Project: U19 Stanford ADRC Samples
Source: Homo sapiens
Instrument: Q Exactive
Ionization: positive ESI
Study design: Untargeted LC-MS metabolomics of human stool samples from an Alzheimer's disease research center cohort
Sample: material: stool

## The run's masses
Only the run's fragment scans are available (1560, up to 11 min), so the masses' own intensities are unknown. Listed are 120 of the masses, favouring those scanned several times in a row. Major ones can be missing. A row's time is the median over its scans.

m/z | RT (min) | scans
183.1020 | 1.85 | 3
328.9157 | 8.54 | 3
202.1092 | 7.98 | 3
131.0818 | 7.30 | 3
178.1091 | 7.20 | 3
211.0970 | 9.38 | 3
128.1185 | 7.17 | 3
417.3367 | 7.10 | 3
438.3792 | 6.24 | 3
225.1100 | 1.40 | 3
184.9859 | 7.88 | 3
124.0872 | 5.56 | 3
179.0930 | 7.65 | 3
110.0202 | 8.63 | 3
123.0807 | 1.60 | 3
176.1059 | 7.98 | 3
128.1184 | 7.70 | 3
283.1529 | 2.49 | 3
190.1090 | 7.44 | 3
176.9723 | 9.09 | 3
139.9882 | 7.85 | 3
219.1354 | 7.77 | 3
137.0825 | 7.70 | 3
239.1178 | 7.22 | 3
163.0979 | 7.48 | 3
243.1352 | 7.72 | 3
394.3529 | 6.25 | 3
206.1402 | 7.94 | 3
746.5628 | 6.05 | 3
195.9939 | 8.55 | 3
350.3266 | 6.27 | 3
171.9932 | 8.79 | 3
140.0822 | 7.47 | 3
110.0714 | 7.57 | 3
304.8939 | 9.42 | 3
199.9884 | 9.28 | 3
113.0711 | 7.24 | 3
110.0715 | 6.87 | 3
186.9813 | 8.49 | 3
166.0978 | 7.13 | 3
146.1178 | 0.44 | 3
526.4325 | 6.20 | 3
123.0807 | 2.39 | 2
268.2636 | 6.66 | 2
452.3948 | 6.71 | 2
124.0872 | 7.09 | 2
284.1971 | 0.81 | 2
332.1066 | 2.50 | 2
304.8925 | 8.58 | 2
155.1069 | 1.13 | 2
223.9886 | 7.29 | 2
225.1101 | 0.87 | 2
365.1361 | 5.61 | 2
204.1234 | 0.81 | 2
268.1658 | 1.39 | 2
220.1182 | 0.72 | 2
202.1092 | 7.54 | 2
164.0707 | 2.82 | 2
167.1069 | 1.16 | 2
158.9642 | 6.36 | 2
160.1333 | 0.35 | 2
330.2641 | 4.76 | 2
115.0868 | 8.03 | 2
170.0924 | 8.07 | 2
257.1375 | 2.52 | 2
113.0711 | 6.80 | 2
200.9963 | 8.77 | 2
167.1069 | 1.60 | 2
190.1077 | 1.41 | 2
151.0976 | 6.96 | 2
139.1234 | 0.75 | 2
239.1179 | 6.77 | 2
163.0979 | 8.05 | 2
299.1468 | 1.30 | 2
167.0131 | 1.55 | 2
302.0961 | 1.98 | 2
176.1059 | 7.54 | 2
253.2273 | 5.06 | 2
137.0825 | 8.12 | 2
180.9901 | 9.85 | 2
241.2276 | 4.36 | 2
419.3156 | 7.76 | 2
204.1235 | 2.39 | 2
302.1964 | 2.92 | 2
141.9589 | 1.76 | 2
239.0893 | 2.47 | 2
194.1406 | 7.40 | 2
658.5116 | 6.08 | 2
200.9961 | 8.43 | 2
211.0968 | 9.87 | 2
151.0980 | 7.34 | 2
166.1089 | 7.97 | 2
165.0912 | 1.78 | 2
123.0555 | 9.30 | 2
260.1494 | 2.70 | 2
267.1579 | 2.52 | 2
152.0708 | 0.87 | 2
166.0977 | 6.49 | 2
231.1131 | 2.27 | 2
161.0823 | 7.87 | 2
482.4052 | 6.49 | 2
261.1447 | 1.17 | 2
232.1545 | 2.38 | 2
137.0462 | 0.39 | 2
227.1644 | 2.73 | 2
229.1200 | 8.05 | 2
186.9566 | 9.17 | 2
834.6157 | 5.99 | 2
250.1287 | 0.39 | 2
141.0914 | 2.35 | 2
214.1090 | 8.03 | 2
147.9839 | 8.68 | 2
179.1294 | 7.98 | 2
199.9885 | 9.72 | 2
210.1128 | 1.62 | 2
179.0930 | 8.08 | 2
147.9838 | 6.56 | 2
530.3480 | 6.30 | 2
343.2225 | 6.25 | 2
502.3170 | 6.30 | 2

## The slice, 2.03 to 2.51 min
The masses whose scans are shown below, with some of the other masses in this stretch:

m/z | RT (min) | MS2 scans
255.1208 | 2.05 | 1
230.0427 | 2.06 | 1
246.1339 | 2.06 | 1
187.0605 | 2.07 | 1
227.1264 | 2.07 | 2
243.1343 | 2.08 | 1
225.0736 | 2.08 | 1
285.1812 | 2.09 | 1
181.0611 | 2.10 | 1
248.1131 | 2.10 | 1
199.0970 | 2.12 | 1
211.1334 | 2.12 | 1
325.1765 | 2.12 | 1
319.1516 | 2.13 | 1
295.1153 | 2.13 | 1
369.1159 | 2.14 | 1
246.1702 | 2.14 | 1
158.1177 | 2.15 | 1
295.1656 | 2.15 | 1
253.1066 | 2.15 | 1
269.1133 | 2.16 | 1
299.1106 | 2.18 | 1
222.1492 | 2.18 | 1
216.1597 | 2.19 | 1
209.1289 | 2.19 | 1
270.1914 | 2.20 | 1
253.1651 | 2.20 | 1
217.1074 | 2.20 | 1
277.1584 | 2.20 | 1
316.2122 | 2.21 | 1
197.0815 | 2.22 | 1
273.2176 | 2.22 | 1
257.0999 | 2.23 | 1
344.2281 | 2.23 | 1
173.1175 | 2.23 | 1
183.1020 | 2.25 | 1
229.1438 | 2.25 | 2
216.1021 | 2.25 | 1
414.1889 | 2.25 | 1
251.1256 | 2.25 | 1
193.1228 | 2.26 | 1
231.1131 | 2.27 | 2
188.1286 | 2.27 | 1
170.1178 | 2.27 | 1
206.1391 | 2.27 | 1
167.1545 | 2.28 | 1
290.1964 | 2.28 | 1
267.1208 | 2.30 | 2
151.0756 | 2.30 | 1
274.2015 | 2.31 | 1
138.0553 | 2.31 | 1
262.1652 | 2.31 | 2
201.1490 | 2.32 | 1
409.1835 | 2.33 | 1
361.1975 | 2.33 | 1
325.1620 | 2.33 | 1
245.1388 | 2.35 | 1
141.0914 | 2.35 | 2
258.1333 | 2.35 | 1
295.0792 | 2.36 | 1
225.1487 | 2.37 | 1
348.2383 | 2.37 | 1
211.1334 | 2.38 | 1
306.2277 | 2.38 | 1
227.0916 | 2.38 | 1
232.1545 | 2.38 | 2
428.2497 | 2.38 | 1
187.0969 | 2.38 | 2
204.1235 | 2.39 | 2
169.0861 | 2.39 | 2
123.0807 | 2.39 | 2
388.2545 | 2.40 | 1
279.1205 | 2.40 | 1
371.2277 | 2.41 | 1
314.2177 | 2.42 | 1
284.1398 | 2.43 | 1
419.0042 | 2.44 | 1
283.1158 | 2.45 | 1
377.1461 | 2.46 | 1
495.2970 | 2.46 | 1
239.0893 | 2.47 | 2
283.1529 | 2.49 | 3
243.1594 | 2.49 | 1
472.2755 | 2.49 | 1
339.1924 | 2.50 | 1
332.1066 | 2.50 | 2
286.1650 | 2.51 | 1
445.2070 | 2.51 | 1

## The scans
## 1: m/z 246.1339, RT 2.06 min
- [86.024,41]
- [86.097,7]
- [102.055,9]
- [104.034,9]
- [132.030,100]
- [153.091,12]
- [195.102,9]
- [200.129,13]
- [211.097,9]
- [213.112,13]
C11H20NO5+; most likely C11H19NO5 as [M+H]+. No structure assigned. Likely class: Carboxylic acids and derivatives.
Candidates for C11H19NO5 [M+H]+, with the chance of each: CCCCCC(=O)CC(NCC(=O)O)C(=O)O (in silico) (0.21) | not listed (0.79)
Assigned peaks: 86.024 = C3H4NO2+ | 86.097 = C5H12N+ | 102.055 = C4H8NO2+ | 104.034 = C3H6NO3+ | 132.030 = C4H6NO4+ | 153.091 = C9H13O2+ (C2H7NO3 lost) | 200.129 = C10H18NO3+ (CH2O2 lost) | 211.097 = C11H15O4+ (H2O + NH3 lost)

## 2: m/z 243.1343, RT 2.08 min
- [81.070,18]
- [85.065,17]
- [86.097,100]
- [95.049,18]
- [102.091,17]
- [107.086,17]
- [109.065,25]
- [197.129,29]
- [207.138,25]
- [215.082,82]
C11H19N2O4+; most likely C11H18N2O4 as [M+H]+. No structure assigned.
Assigned peaks: 81.070 = C6H9+ | 85.065 = C5H9O+ | 86.097 = C5H12N+ | 95.049 = C6H7O+ | 102.091 = C5H12NO+ | 107.086 = C8H11+ | 109.065 = C7H9O+ | 197.129 = C10H17N2O2+ (CH2O2 lost)

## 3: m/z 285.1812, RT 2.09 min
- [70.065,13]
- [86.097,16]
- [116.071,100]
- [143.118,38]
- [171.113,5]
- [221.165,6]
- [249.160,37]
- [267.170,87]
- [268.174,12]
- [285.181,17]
Best ion formula, uncertain: C14H25N2O4+.
Assigned peaks: 70.065 = C4H8N+ | 86.097 = C5H12N+ | 116.071 = C5H10NO2+ | 143.118 = C7H15N2O+ | 171.113 = C8H15N2O2+ | 221.165 = C13H21N2O+ (CH2O2 + H2O lost) | 249.160 = C14H21N2O2+ (2 H2O lost) | 267.170 = C14H23N2O3+ (H2O lost) | 285.181 = C14H25N2O4+ precursor

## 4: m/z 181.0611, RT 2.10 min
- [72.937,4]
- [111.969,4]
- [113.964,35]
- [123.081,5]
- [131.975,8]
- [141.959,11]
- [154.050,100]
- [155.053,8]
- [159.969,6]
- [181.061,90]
C8H9N2O3+; most likely C8H8N2O3 as [M+H]+. No structure assigned. Likely class: Pyridines and derivatives.
Candidates for C8H8N2O3 [M+H]+, with the chance of each: 6-carbamoyl-2-methylpyridine-3-carboxylic acid, Cc1nc(C(N)=O)ccc1C(=O)O (0.07) | Cc1cc(C(=O)O)cc(C(N)=O)n1 (in silico) (0.05) | 2-(6-carbamoyl-3-pyridinyl)acetic acid, NC(=O)c1ccc(CC(=O)O)cn1 (0.03) | not listed (0.85)
Assigned peaks: 154.050 = C7H8NO3+ (HCN lost) | 181.061 = C8H9N2O3+ precursor

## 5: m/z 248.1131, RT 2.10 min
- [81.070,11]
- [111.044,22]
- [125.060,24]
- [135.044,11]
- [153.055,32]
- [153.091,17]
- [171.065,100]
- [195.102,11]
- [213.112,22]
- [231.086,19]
C10H18NO6+; most likely C10H14O6 as [M+NH4]+. No structure assigned.
Assigned peaks: 81.070 = C6H9+ | 111.044 = C6H7O2+ | 125.060 = C7H9O2+ | 135.044 = C8H7O2+ | 153.055 = C8H9O3+ | 153.091 = C9H13O2+ (CH5NO4 lost) | 171.065 = C8H11O4+ (C2H7NO2 lost) | 231.086 = C10H15O6+ (NH3 lost)

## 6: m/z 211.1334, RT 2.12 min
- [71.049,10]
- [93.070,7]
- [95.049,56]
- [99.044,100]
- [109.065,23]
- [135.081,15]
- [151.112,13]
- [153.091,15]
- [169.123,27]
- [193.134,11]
Ion formula C12H19O3+; adduct and structure open.
Assigned peaks: 71.049 = C4H7O+ | 93.070 = C7H9+ | 95.049 = C6H7O+ | 99.044 = C5H7O2+ | 109.065 = C7H9O+ | 135.081 = C9H11O+ (C3H8O2 lost) | 151.112 = C10H15O+ (C2H4O2 lost) | 153.091 = C9H13O2+ (C3H6O lost) | 169.123 = C10H17O2+ (C2H2O lost)

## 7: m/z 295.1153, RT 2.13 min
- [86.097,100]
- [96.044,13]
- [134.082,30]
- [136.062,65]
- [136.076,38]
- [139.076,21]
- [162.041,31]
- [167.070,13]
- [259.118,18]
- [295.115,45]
C11H15N6O4+; most likely C11H14N6O4 as [M+H]+. No structure assigned.
Assigned peaks: 86.097 = C5H12N+ | 96.044 = C5H6NO+ | 134.082 = C5H12NO3+ | 136.062 = C5H6N5+ | 136.076 = C8H10NO+ | 162.041 = C6H4N5O+ | 295.115 = C11H15N6O4+ precursor

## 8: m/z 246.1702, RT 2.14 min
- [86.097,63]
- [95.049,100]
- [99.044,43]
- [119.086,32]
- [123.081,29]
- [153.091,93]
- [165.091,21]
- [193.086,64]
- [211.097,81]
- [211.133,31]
Ion formula C12H24NO4+; adduct and structure open.
Assigned peaks: 95.049 = C6H7O+ | 99.044 = C5H7O2+ | 119.086 = C9H11+ | 123.081 = C8H11O+ | 153.091 = C9H13O2+ | 165.091 = C10H13O2+ | 211.133 = C12H19O3+ (H2O + NH3 lost)

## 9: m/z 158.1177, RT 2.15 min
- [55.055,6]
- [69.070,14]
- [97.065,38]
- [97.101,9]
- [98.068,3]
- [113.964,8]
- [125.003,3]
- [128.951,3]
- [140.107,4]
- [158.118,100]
Ion formula C8H16NO2+; adduct and structure open.
Assigned peaks: 55.055 = C4H7+ | 69.070 = C5H9+ (C3H7NO2 lost) | 97.065 = C6H9O+ (C2H7NO lost) | 97.101 = C7H13+ (CH3NO2 lost) | 140.107 = C8H14NO+ (H2O lost) | 158.118 = C8H16NO2+ precursor

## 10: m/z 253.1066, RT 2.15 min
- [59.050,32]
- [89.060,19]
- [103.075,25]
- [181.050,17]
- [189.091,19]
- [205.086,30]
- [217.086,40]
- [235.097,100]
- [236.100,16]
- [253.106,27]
C13H17O5+; most likely C13H16O5 as [M+H]+. No structure assigned.
Assigned peaks: 59.050 = C3H7O+ | 89.060 = C4H9O2+ | 103.075 = C5H11O2+ | 181.050 = C9H9O4+ (C4H8O lost) | 189.091 = C12H13O2+ (CH2O2 + H2O lost) | 205.086 = C12H13O3+ (CH4O2 lost) | 217.086 = C13H13O3+ (2 H2O lost) | 235.097 = C13H15O4+ (H2O lost) | 253.106 = C13H17O5+ precursor

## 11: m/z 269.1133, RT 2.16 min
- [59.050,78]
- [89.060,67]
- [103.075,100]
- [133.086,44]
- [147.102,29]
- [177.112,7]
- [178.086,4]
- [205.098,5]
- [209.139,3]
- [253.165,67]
Ion formula C12H17N2O5+; adduct and structure open.
Assigned peaks: 59.050 = C3H7O+ | 89.060 = C4H9O2+ | 103.075 = C5H11O2+ | 133.086 = C6H13O3+ | 178.086 = C10H12NO2+ (C2H5NO3 lost) | 205.098 = C11H13N2O2+ (CH2O2 + H2O lost)

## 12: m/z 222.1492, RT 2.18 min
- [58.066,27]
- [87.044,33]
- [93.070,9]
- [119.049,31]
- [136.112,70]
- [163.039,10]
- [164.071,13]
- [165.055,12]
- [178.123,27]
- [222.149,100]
Ion formula C13H20NO2+; adduct and structure open.
Assigned peaks: 58.066 = C3H8N+ | 87.044 = C4H7O2+ | 93.070 = C7H9+ | 119.049 = C8H7O+ | 136.112 = C9H14N+ (C4H6O2 lost) | 164.071 = C9H10NO2+ (C4H10 lost) | 178.123 = C11H16NO+ (C2H4O lost) | 222.149 = C13H20NO2+ precursor

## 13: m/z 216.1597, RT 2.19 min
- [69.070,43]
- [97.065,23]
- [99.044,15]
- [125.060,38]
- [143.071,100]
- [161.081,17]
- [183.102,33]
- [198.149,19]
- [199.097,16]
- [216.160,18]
Ion formula C11H22NO3+; adduct and structure open.
Assigned peaks: 69.070 = C5H9+ | 97.065 = C6H9O+ | 99.044 = C5H7O2+ | 143.071 = C7H11O3+ (C4H11N lost) | 198.149 = C11H20NO2+ (H2O lost) | 216.160 = C11H22NO3+ precursor

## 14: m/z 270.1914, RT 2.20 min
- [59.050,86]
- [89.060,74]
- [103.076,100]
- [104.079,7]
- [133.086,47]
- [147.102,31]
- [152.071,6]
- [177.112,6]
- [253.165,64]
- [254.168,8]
[M+NH4]+ of C11H24O6, probably 2,5,8,11,14-Pentaoxahexadecan-16-ol, COCCOCCOCCOCCOCCO. Likely class: Organooxygen compounds.
Candidates for C11H24O6 [M+NH4]+, with the chance of each: 2,5,8,11,14-Pentaoxahexadecan-16-ol, COCCOCCOCCOCCOCCO (0.89) | not listed (0.11)
Assigned peaks: 59.050 = C3H7O+ | 89.060 = C4H9O2+ | 103.076 = C5H11O2+ | 133.086 = C6H13O3+ | 147.102 = C7H15O3+ | 177.112 = C8H17O4+ | 253.165 = C11H25O6+ (NH3 lost)

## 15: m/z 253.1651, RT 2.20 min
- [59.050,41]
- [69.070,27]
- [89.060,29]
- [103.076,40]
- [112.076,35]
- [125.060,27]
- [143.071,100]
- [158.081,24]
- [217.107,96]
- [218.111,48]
Comes out with scan 14, and the two masses fit one molecule, C11H24O6, as [M+NH4]+ there and [M+H]+ here. From this scan alone: By mass alone: 112.076 C6H10NO+, 103.076 C5H11O2+, 89.060 C4H9O2+, 59.050 C3H7O+. Formula: undetermined. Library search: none.

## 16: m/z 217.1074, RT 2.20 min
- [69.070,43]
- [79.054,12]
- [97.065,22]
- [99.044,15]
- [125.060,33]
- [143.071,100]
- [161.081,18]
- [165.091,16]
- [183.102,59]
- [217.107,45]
Ion formula C10H17O5+; adduct and structure open.
Assigned peaks: 69.070 = C5H9+ | 79.054 = C6H7+ | 97.065 = C6H9O+ | 99.044 = C5H7O2+ | 125.060 = C7H9O2+ (C3H8O3 lost) | 143.071 = C7H11O3+ (C3H6O2 lost) | 161.081 = C7H13O4+ (C3H4O lost) | 217.107 = C10H17O5+ precursor

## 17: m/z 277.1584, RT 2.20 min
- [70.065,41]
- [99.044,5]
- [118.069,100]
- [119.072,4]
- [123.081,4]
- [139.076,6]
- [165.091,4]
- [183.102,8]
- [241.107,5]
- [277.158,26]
C12H25N2O3S+; most likely C12H24N2O3S as [M+H]+. No structure assigned. Likely class: Carboxylic acids and derivatives.
Assigned peaks: 70.065 = C4H8N+ | 99.044 = C5H7O2+ | 118.069 = C5H12NS+ | 123.081 = C8H11O+ | 139.076 = C8H11O2+ | 165.091 = C10H13O2+ | 183.102 = C10H15O3+ | 277.158 = C12H25N2O3S+ precursor

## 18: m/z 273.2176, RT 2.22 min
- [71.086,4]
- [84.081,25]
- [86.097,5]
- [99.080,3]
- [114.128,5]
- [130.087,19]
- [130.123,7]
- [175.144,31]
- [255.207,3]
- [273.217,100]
C14H29N2O3+; most likely C14H28N2O3 as [M+H]+. No structure assigned.
Candidates for C14H28N2O3 [M+H]+, with the chance of each: CCCCCC(=O)NC(CCCCN(C)C)C(=O)O (in silico) (0.16) | Lys-C8:0, CCCCCCCC(=O)NC(CCCCN)C(=O)O (0.05) | not listed (0.79)
Assigned peaks: 71.086 = C5H11+ | 84.081 = C5H10N+ | 86.097 = C5H12N+ | 99.080 = C6H11O+ | 114.128 = C7H16N+ | 130.087 = C6H12NO2+ | 130.123 = C7H16NO+ | 175.144 = C8H19N2O2+ (C6H10O lost) | 255.207 = C14H27N2O2+ (H2O lost) | 273.217 = C14H29N2O3+ precursor

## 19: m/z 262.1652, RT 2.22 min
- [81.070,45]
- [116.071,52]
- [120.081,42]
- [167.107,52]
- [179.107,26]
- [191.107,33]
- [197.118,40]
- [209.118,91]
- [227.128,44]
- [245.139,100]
Ion formula C12H24NO5+; adduct and structure open.
Assigned peaks: 81.070 = C6H9+ | 167.107 = C10H15O2+ | 179.107 = C11H15O2+ | 191.107 = C12H15O2+ | 197.118 = C11H17O3+ | 209.118 = C12H17O3+ (2 H2O + NH3 lost) | 227.128 = C12H19O4+ (H2O + NH3 lost) | 245.139 = C12H21O5+ (NH3 lost)

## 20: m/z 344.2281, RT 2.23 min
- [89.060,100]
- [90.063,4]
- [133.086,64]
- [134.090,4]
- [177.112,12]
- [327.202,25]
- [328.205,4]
Best structure, with high confidence: heptaethylene glycol, OCCOCCOCCOCCOCCOCCOCCO (C14H30O8, [M+NH4]+). Likely class: Organooxygen compounds.
Candidates for C14H30O8 [M+NH4]+, with the chance of each: heptaethylene glycol, OCCOCCOCCOCCOCCOCCOCCO (0.96) | not listed (0.04)
Assigned peaks: 89.060 = C4H9O2+ | 133.086 = C6H13O3+ | 177.112 = C8H17O4+ | 327.202 = C14H31O8+ (NH3 lost)

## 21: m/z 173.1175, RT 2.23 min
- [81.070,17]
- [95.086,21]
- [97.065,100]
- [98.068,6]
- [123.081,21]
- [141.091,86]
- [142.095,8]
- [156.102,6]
C9H17O3+; most likely C9H16O3 as [M+H]+. No structure assigned.
Candidates for C9H16O3 [M+H]+, with the chance of each: methyl 3-(oxan-3-yl)propanoate, COC(=O)CCC1CCCOC1 (0.11) | not listed (0.89)
Assigned peaks: 81.070 = C6H9+ (C3H8O3 lost) | 95.086 = C7H11+ (C2H6O3 lost) | 97.065 = C6H9O+ (C3H8O2 lost) | 123.081 = C8H11O+ | 141.091 = C8H13O2+ (CH4O lost)

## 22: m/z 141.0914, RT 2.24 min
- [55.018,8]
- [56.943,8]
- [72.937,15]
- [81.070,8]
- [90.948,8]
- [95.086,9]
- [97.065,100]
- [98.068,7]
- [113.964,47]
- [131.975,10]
Ion formula C8H13O2+; adduct and structure open.
Candidates for C8H12O2 [M+H]+, with the chance of each: ethenyl hex-2-enoate, C=COC(=O)C=CCCC (0.23) | 6-ethenoxyhex-1-en-3-one, C=COCCCC(=O)C=C (0.07) | CCCC=CC(=O)CC=O (in silico) (0.05) | 5-oxooct-6-enal, CC=CC(=O)CCCC=O (0.04) | ethenyl 4-methylpent-2-enoate, C=COC(=O)C=CC(C)C (0.04) | not listed (0.57)
Assigned peaks: 55.018 = C3H3O+ (C5H10O lost) | 81.070 = C6H9+ (C2H4O2 lost) | 95.086 = C7H11+ (CH2O2 lost) | 97.065 = C6H9O+ (C2H4O lost)

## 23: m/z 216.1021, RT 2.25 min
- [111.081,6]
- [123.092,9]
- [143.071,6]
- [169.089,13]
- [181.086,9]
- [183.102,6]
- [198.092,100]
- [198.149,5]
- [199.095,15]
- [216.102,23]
C13H14NO2+; most likely C13H13NO2 as [M+H]+. No structure assigned.
Assigned peaks: 111.081 = C7H11O+ | 169.089 = C12H11N+• | 198.092 = C13H12NO+ (H2O lost) | 216.102 = C13H14NO2+ precursor

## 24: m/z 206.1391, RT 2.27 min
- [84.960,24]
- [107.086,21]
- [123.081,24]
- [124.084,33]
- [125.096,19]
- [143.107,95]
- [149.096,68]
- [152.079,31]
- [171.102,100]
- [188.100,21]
C9H20NO4+; most likely C9H16O4 as [M+NH4]+. No structure assigned.
Assigned peaks: 107.086 = C8H11+ | 123.081 = C8H11O+ | 125.096 = C8H13O+ | 143.107 = C8H15O2+ (CH5NO2 lost) | 171.102 = C9H15O3+ (H2O + NH3 lost)

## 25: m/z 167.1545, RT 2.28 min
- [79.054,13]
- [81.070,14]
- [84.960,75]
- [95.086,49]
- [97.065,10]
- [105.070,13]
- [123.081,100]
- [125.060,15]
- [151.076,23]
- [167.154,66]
By mass alone: 95.086 C7H11+, 81.070 C6H9+, 79.054 C6H7+. Formula: undetermined. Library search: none.

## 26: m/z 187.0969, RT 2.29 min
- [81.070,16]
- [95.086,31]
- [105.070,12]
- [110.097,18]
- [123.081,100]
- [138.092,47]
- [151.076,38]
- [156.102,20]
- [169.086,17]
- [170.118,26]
C9H15O4+; most likely C9H14O4 as [M+H]+. No structure assigned.
Assigned peaks: 81.070 = C6H9+ | 95.086 = C7H11+ (C2H4O4 lost) | 105.070 = C8H9+ | 123.081 = C8H11O+ (CH2O2 + H2O lost) | 151.076 = C9H11O2+ (2 H2O lost) | 169.086 = C9H13O3+ (H2O lost)

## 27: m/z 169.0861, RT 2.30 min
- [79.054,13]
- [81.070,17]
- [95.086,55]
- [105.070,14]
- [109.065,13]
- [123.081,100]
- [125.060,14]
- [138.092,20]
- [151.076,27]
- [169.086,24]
Comes out with scan 26, and the two masses fit one molecule, C9H14O4, as [M+H]+ there and [M+H-H2O]+ here. That would make the ion C9H13O3+.
Assigned peaks: 79.054 = C6H7+ (C3H6O3 lost) | 81.070 = C6H9+ (C3H4O3 lost) | 95.086 = C7H11+ (C2H2O3 lost) | 105.070 = C8H9+ (CH2O2 + H2O lost) | 109.065 = C7H9O+ (C2H4O2 lost) | 123.081 = C8H11O+ (CH2O2 lost) | 125.060 = C7H9O2+ (C2H4O lost) | 151.076 = C9H11O2+ (H2O lost) | 169.086 = C9H13O3+ precursor

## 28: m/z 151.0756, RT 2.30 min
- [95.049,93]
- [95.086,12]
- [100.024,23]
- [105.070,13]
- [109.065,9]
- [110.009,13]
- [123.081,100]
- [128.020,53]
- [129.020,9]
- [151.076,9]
Ion formula C9H11O2+; adduct and structure open.
Assigned peaks: 95.049 = C6H7O+ (C3H4O lost) | 95.086 = C7H11+ (C2O2 lost) | 105.070 = C8H9+ (CH2O2 lost) | 109.065 = C7H9O+ (C2H2O lost) | 123.081 = C8H11O+ (CO lost) | 151.076 = C9H11O2+ precursor

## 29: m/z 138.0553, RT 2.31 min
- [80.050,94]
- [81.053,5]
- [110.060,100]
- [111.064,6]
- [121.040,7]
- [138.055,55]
Ion formula C7H8NO2+; adduct and structure open.
Assigned peaks: 80.050 = C5H6N+ (C2H2O2 lost) | 110.060 = C6H8NO+ (CO lost) | 138.055 = C7H8NO2+ precursor

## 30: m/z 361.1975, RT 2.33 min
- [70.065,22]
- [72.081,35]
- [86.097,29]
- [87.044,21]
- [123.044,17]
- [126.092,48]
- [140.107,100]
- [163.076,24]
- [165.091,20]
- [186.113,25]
Best ion formula, uncertain: C16H29N2O7+.
Assigned peaks: 70.065 = C4H8N+ | 72.081 = C4H10N+ | 86.097 = C5H12N+ | 87.044 = C4H7O2+ | 123.044 = C7H7O2+ | 126.092 = C7H12NO+ | 140.107 = C8H14NO+ | 163.076 = C10H11O2+ | 165.091 = C10H13O2+ | 186.113 = C9H16NO3+

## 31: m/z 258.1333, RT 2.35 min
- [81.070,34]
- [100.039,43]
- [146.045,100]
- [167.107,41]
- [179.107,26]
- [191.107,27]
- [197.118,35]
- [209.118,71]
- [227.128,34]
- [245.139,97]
By mass alone: 146.045 C5H8NO4+, 100.039 C4H6NO2+, 81.070 C6H9+. Formula: undetermined. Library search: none.

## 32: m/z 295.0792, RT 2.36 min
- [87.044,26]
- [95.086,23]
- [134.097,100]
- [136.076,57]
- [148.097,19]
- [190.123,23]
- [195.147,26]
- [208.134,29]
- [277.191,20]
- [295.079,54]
By mass alone: 148.097 C6H14NO3+, 136.076 C8H10NO+, 95.086 C7H11+, 87.044 C4H7O2+. Formula: undetermined. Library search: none.

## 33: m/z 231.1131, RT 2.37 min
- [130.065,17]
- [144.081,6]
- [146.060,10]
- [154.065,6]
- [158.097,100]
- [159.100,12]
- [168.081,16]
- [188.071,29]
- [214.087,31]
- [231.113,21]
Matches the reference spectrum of Tetrahydroharman-3-carboxylic acid. Formula C13H14N2O2, ion [M+H]+, structure CC1NC(C(=O)O)Cc2c1[nH]c1ccccc21. Compound class: Alkaloids and derivatives > Harmala alkaloids.
Assigned peaks: 130.065 = C9H8N+ indolylmethyl (quinolinium) | 144.081 = C10H10N+ (C3H5NO2 lost) | 146.060 = C9H8NO+ (C4H7NO lost) | 154.065 = C11H8N+ (C2H7NO2 lost) | 158.097 = C11H12N+ (C2H3NO2 lost) | 168.081 = C12H10N+ (CH5NO2 lost) | 188.071 = C11H10NO2+ (C2H5N lost) | 214.087 = C13H12NO2+ (NH3 lost) | 231.113 = C13H15N2O2+ precursor

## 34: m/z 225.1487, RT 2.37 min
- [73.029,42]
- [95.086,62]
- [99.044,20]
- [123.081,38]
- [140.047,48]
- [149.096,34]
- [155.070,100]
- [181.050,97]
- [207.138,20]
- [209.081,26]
C13H21O3+; most likely C13H20O3 as [M+H]+. No structure assigned.
Assigned peaks: 73.029 = C3H5O2+ | 95.086 = C7H11+ | 99.044 = C5H7O2+ | 123.081 = C8H11O+ | 140.047 = C7H8O3+• | 149.096 = C10H13O+ (C3H8O2 lost) | 155.070 = C8H11O3+ (C5H10 lost) | 207.138 = C13H19O2+ (H2O lost)

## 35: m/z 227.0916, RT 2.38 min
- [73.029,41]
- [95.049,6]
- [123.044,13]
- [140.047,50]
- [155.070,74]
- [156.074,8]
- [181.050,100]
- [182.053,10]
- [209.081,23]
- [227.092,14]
C11H15O5+; most likely C11H14O5 as [M+H]+. No structure assigned. Likely class: Organooxygen compounds.
Candidates for C11H14O5 [M+H]+, with the chance of each: COc1cc(C(=O)CCO)cc(OC)c1O (0.44) | COc1cc(C(=O)CCO)cc(CO)c1O (0.03) | not listed (0.53)
Assigned peaks: 73.029 = C3H5O2+ | 95.049 = C6H7O+ | 123.044 = C7H7O2+ | 140.047 = C7H8O3+• | 155.070 = C8H11O3+ (C3H4O2 lost) | 181.050 = C9H9O4+ (C2H6O lost) | 209.081 = C11H13O4+ (H2O lost) | 227.092 = C11H15O5+ precursor

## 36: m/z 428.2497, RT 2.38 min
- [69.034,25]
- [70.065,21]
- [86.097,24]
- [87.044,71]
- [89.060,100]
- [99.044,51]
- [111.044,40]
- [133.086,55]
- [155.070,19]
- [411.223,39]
Ion formula C18H38NO10+; adduct and structure open.
Assigned peaks: 69.034 = C4H5O+ | 87.044 = C4H7O2+ | 89.060 = C4H9O2+ | 99.044 = C5H7O2+ | 111.044 = C6H7O2+ | 133.086 = C6H13O3+ | 155.070 = C8H11O3+ | 411.223 = C18H35O10+ (NH3 lost)

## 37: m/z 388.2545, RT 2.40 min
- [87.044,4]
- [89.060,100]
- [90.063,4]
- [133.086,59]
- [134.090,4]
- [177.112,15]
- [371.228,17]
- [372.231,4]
Best structure, with high confidence: Octaethylene glycol, OCCOCCOCCOCCOCCOCCOCCOCCO (C16H34O9, [M+NH4]+). Likely class: Organooxygen compounds.
Candidates for C16H34O9 [M+NH4]+, with the chance of each: Octaethylene glycol, OCCOCCOCCOCCOCCOCCOCCOCCO (0.90) | not listed (0.10)
Assigned peaks: 89.060 = C4H9O2+ | 133.086 = C6H13O3+ | 177.112 = C8H17O4+ | 371.228 = C16H35O9+ (NH3 lost)

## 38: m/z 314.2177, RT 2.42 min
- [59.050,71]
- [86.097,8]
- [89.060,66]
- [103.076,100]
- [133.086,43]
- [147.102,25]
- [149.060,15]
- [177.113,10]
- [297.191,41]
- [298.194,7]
[M+NH4]+ of C13H28O7, probably hexaethylene glycol monomethyl ether, COCCOCCOCCOCCOCCOCCO. Likely class: Organooxygen compounds.
Candidates for C13H28O7 [M+NH4]+, with the chance of each: hexaethylene glycol monomethyl ether, COCCOCCOCCOCCOCCOCCO (0.77) | not listed (0.23)
Assigned peaks: 59.050 = C3H7O+ | 89.060 = C4H9O2+ | 103.076 = C5H11O2+ | 133.086 = C6H13O3+ | 147.102 = C7H15O3+ | 149.060 = C9H9O2+ | 297.191 = C13H29O7+ (NH3 lost)

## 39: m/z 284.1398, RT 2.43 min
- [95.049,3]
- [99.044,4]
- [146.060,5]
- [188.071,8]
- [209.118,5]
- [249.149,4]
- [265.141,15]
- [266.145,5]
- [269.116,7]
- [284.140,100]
Best ion formula, uncertain: C16H18N3O2+. This ion alone may not settle the call.
Assigned peaks: 95.049 = C6H7O+ | 99.044 = C5H7O2+ | 146.060 = C9H8NO+ | 188.071 = C11H10NO2+ (C5H8N2 lost) | 269.116 = C15H15N3O2+• | 284.140 = C16H18N3O2+ precursor

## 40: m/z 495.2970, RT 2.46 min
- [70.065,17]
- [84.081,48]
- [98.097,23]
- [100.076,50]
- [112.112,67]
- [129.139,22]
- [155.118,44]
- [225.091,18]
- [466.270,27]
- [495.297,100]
C28H39N4O4+; most likely C28H38N4O4 as [M+H]+. No structure assigned. Likely class: Macrolactams.
Candidates for C28H38N4O4 [M+H]+, with the chance of each: O=C1CC2NCCCNCCCCN(CCCN1)C(=O)CCc1ccc(O)c(c1)Oc1ccc2cc1 (in silico) (0.17) | O=C1CC2NCCCNCCCCN(CCCN1)C(=O)C(Cc1ccc(O)cc1)c1cc2ccc1O (in silico) (0.03) | not listed (0.80)
Assigned peaks: 70.065 = C4H8N+ | 84.081 = C5H10N+ | 98.097 = C6H12N+ | 100.076 = C5H10NO+ | 112.112 = C7H14N+ | 129.139 = C7H17N2+ | 155.118 = C8H15N2O+ | 225.091 = C15H13O2+ | 466.270 = C27H36N3O4+ (CH3N lost) | 495.297 = C28H39N4O4+ precursor

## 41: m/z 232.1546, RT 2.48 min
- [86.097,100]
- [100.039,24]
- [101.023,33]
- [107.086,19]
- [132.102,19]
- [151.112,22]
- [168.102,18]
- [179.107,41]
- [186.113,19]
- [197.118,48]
Ion formula C11H22NO4+; adduct and structure open. Likely class: Carboxylic acids and derivatives.
Assigned peaks: 86.097 = C5H12N+ | 100.039 = C4H6NO2+ | 101.023 = C4H5O3+ | 107.086 = C8H11+ | 132.102 = C6H14NO2+ | 151.112 = C10H15O+ | 168.102 = C9H14NO2+ | 179.107 = C11H15O2+ (2 H2O + NH3 lost) | 186.113 = C9H16NO3+ (C2H6O lost) | 197.118 = C11H17O3+ (H2O + NH3 lost)

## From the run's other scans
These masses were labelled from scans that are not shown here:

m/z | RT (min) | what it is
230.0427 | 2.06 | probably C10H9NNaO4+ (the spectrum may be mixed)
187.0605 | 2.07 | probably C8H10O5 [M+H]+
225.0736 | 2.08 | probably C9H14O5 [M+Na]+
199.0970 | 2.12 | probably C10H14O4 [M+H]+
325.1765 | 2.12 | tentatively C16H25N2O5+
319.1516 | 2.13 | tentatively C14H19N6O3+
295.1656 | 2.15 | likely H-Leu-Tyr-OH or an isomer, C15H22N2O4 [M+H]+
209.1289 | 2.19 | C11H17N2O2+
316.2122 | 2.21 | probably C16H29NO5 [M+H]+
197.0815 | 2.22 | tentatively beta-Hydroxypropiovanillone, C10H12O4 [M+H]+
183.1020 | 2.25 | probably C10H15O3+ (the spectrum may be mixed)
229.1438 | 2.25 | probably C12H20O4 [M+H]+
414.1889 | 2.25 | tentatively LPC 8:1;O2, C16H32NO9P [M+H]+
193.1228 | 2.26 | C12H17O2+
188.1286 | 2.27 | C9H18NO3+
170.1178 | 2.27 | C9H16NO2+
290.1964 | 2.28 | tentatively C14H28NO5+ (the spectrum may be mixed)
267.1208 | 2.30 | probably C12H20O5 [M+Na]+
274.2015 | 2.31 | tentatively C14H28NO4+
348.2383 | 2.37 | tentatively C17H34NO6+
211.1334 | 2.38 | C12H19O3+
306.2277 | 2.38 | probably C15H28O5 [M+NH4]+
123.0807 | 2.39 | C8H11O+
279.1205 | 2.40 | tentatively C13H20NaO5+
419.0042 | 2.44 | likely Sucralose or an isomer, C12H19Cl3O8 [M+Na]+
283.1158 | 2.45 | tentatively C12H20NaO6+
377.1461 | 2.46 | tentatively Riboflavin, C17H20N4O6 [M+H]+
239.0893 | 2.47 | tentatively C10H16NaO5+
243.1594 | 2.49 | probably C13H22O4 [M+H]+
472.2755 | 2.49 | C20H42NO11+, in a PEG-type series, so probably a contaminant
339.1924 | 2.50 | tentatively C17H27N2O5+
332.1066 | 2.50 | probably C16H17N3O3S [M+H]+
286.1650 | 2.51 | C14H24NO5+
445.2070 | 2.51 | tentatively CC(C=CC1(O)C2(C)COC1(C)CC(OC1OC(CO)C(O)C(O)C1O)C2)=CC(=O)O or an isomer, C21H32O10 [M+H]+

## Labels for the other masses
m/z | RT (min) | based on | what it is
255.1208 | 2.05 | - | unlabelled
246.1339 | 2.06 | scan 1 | probably C11H19NO5 [M+H]+
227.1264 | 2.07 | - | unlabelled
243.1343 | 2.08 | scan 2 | probably C11H18N2O4 [M+H]+
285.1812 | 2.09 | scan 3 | tentatively C14H25N2O4+
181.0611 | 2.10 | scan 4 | probably C8H8N2O3 [M+H]+
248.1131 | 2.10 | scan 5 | probably C10H14O6 [M+NH4]+
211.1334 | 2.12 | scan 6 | C12H19O3+
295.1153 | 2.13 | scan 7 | probably C11H14N6O4 [M+H]+
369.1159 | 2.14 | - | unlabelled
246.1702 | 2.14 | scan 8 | C12H24NO4+
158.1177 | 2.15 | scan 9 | C8H16NO2+
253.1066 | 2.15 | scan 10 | probably C13H16O5 [M+H]+
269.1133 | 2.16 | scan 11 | C12H17N2O5+
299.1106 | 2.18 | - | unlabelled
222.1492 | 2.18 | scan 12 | C13H20NO2+
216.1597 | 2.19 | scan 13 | C11H22NO3+
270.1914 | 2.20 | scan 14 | likely 2,5,8,11,14-Pentaoxahexadecan-16-ol, C11H24O6 [M+NH4]+, usually a lab contaminant
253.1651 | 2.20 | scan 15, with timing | probably [M+H]+ of the molecule that gives 270.1914 (likely 2,5,8,11,14-Pentaoxahexadecan-16-ol), usually a lab contaminant
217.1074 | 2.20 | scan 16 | C10H17O5+
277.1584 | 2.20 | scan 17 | probably C12H24N2O3S [M+H]+
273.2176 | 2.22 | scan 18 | probably C14H28N2O3 [M+H]+
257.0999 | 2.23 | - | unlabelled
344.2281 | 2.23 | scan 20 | heptaethylene glycol, C14H30O8 [M+NH4]+, usually a lab contaminant
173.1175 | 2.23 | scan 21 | probably C9H16O3 [M+H]+
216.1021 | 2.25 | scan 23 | probably C13H13NO2 [M+H]+
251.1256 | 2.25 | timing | probably [M+Na]+ of the molecule that gives 229.1438 (C12H20O4)
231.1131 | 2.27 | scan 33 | putatively Tetrahydroharman-3-carboxylic acid, C13H14N2O2 [M+H]+
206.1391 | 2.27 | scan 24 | probably C9H16O4 [M+NH4]+
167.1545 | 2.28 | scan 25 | unlabelled
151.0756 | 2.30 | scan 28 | C9H11O2+
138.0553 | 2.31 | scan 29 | C7H8NO2+
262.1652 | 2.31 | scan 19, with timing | probably [M+NH4]+ of the molecule that gives 267.1208 (C12H20O5)
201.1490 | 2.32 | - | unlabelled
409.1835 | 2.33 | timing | probably [M+K]+ of the molecule that gives 388.2545 (Octaethylene glycol), usually a lab contaminant
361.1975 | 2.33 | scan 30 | tentatively C16H29N2O7+
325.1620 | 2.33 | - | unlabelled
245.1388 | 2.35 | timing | probably [M+H]+ of the molecule that gives 267.1208 (C12H20O5)
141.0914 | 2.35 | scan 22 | C8H13O2+
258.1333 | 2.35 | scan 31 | unlabelled
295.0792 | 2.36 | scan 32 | unlabelled
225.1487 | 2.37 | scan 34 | probably C13H20O3 [M+H]+
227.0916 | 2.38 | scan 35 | probably C11H14O5 [M+H]+
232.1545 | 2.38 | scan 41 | C11H22NO4+
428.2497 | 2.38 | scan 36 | C18H38NO10+, in a PEG-type series, so probably a contaminant
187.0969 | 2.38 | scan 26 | probably C9H14O4 [M+H]+
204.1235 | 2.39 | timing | probably [M+NH4]+ of the molecule that gives 187.0969 (C9H14O4)
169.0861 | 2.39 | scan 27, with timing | probably [M+H-H2O]+ of the molecule that gives 187.0969 (C9H14O4)
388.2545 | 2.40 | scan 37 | Octaethylene glycol, C16H34O9 [M+NH4]+, usually a lab contaminant
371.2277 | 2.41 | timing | probably [M+H]+ of the molecule that gives 388.2545 (Octaethylene glycol), usually a lab contaminant
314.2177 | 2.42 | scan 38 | likely hexaethylene glycol monomethyl ether, C13H28O7 [M+NH4]+, usually a lab contaminant
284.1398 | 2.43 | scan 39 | tentatively C16H18N3O2+
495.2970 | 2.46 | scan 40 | probably C28H38N4O4 [M+H]+
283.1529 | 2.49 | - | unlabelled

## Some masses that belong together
- At 2.20 min, 2 masses probably come from one molecule, likely 2,5,8,11,14-Pentaoxahexadecan-16-ol (C11H24O6), usually a lab contaminant: 270.1914 [M+NH4]+ and 253.1651 [M+H]+.
- At 2.25 min, 2 masses probably come from one molecule, C12H20O4: 229.1438 [M+H]+ and 251.1256 [M+Na]+.
- At 2.30 min, 3 masses probably come from one molecule, C12H20O5: 267.1208 [M+Na]+, 245.1388 [M+H]+ and 262.1652 [M+NH4]+.
- At 2.38 min, 3 masses probably come from one molecule, C9H14O4: 187.0969 [M+H]+, 204.1235 [M+NH4]+ and 169.0861 [M+H-H2O]+.
- At 2.40 min, 3 masses probably come from one molecule, Octaethylene glycol (C16H34O9), usually a lab contaminant: 388.2545 [M+NH4]+, 371.2277 [M+H]+ and 409.1835 [M+K]+.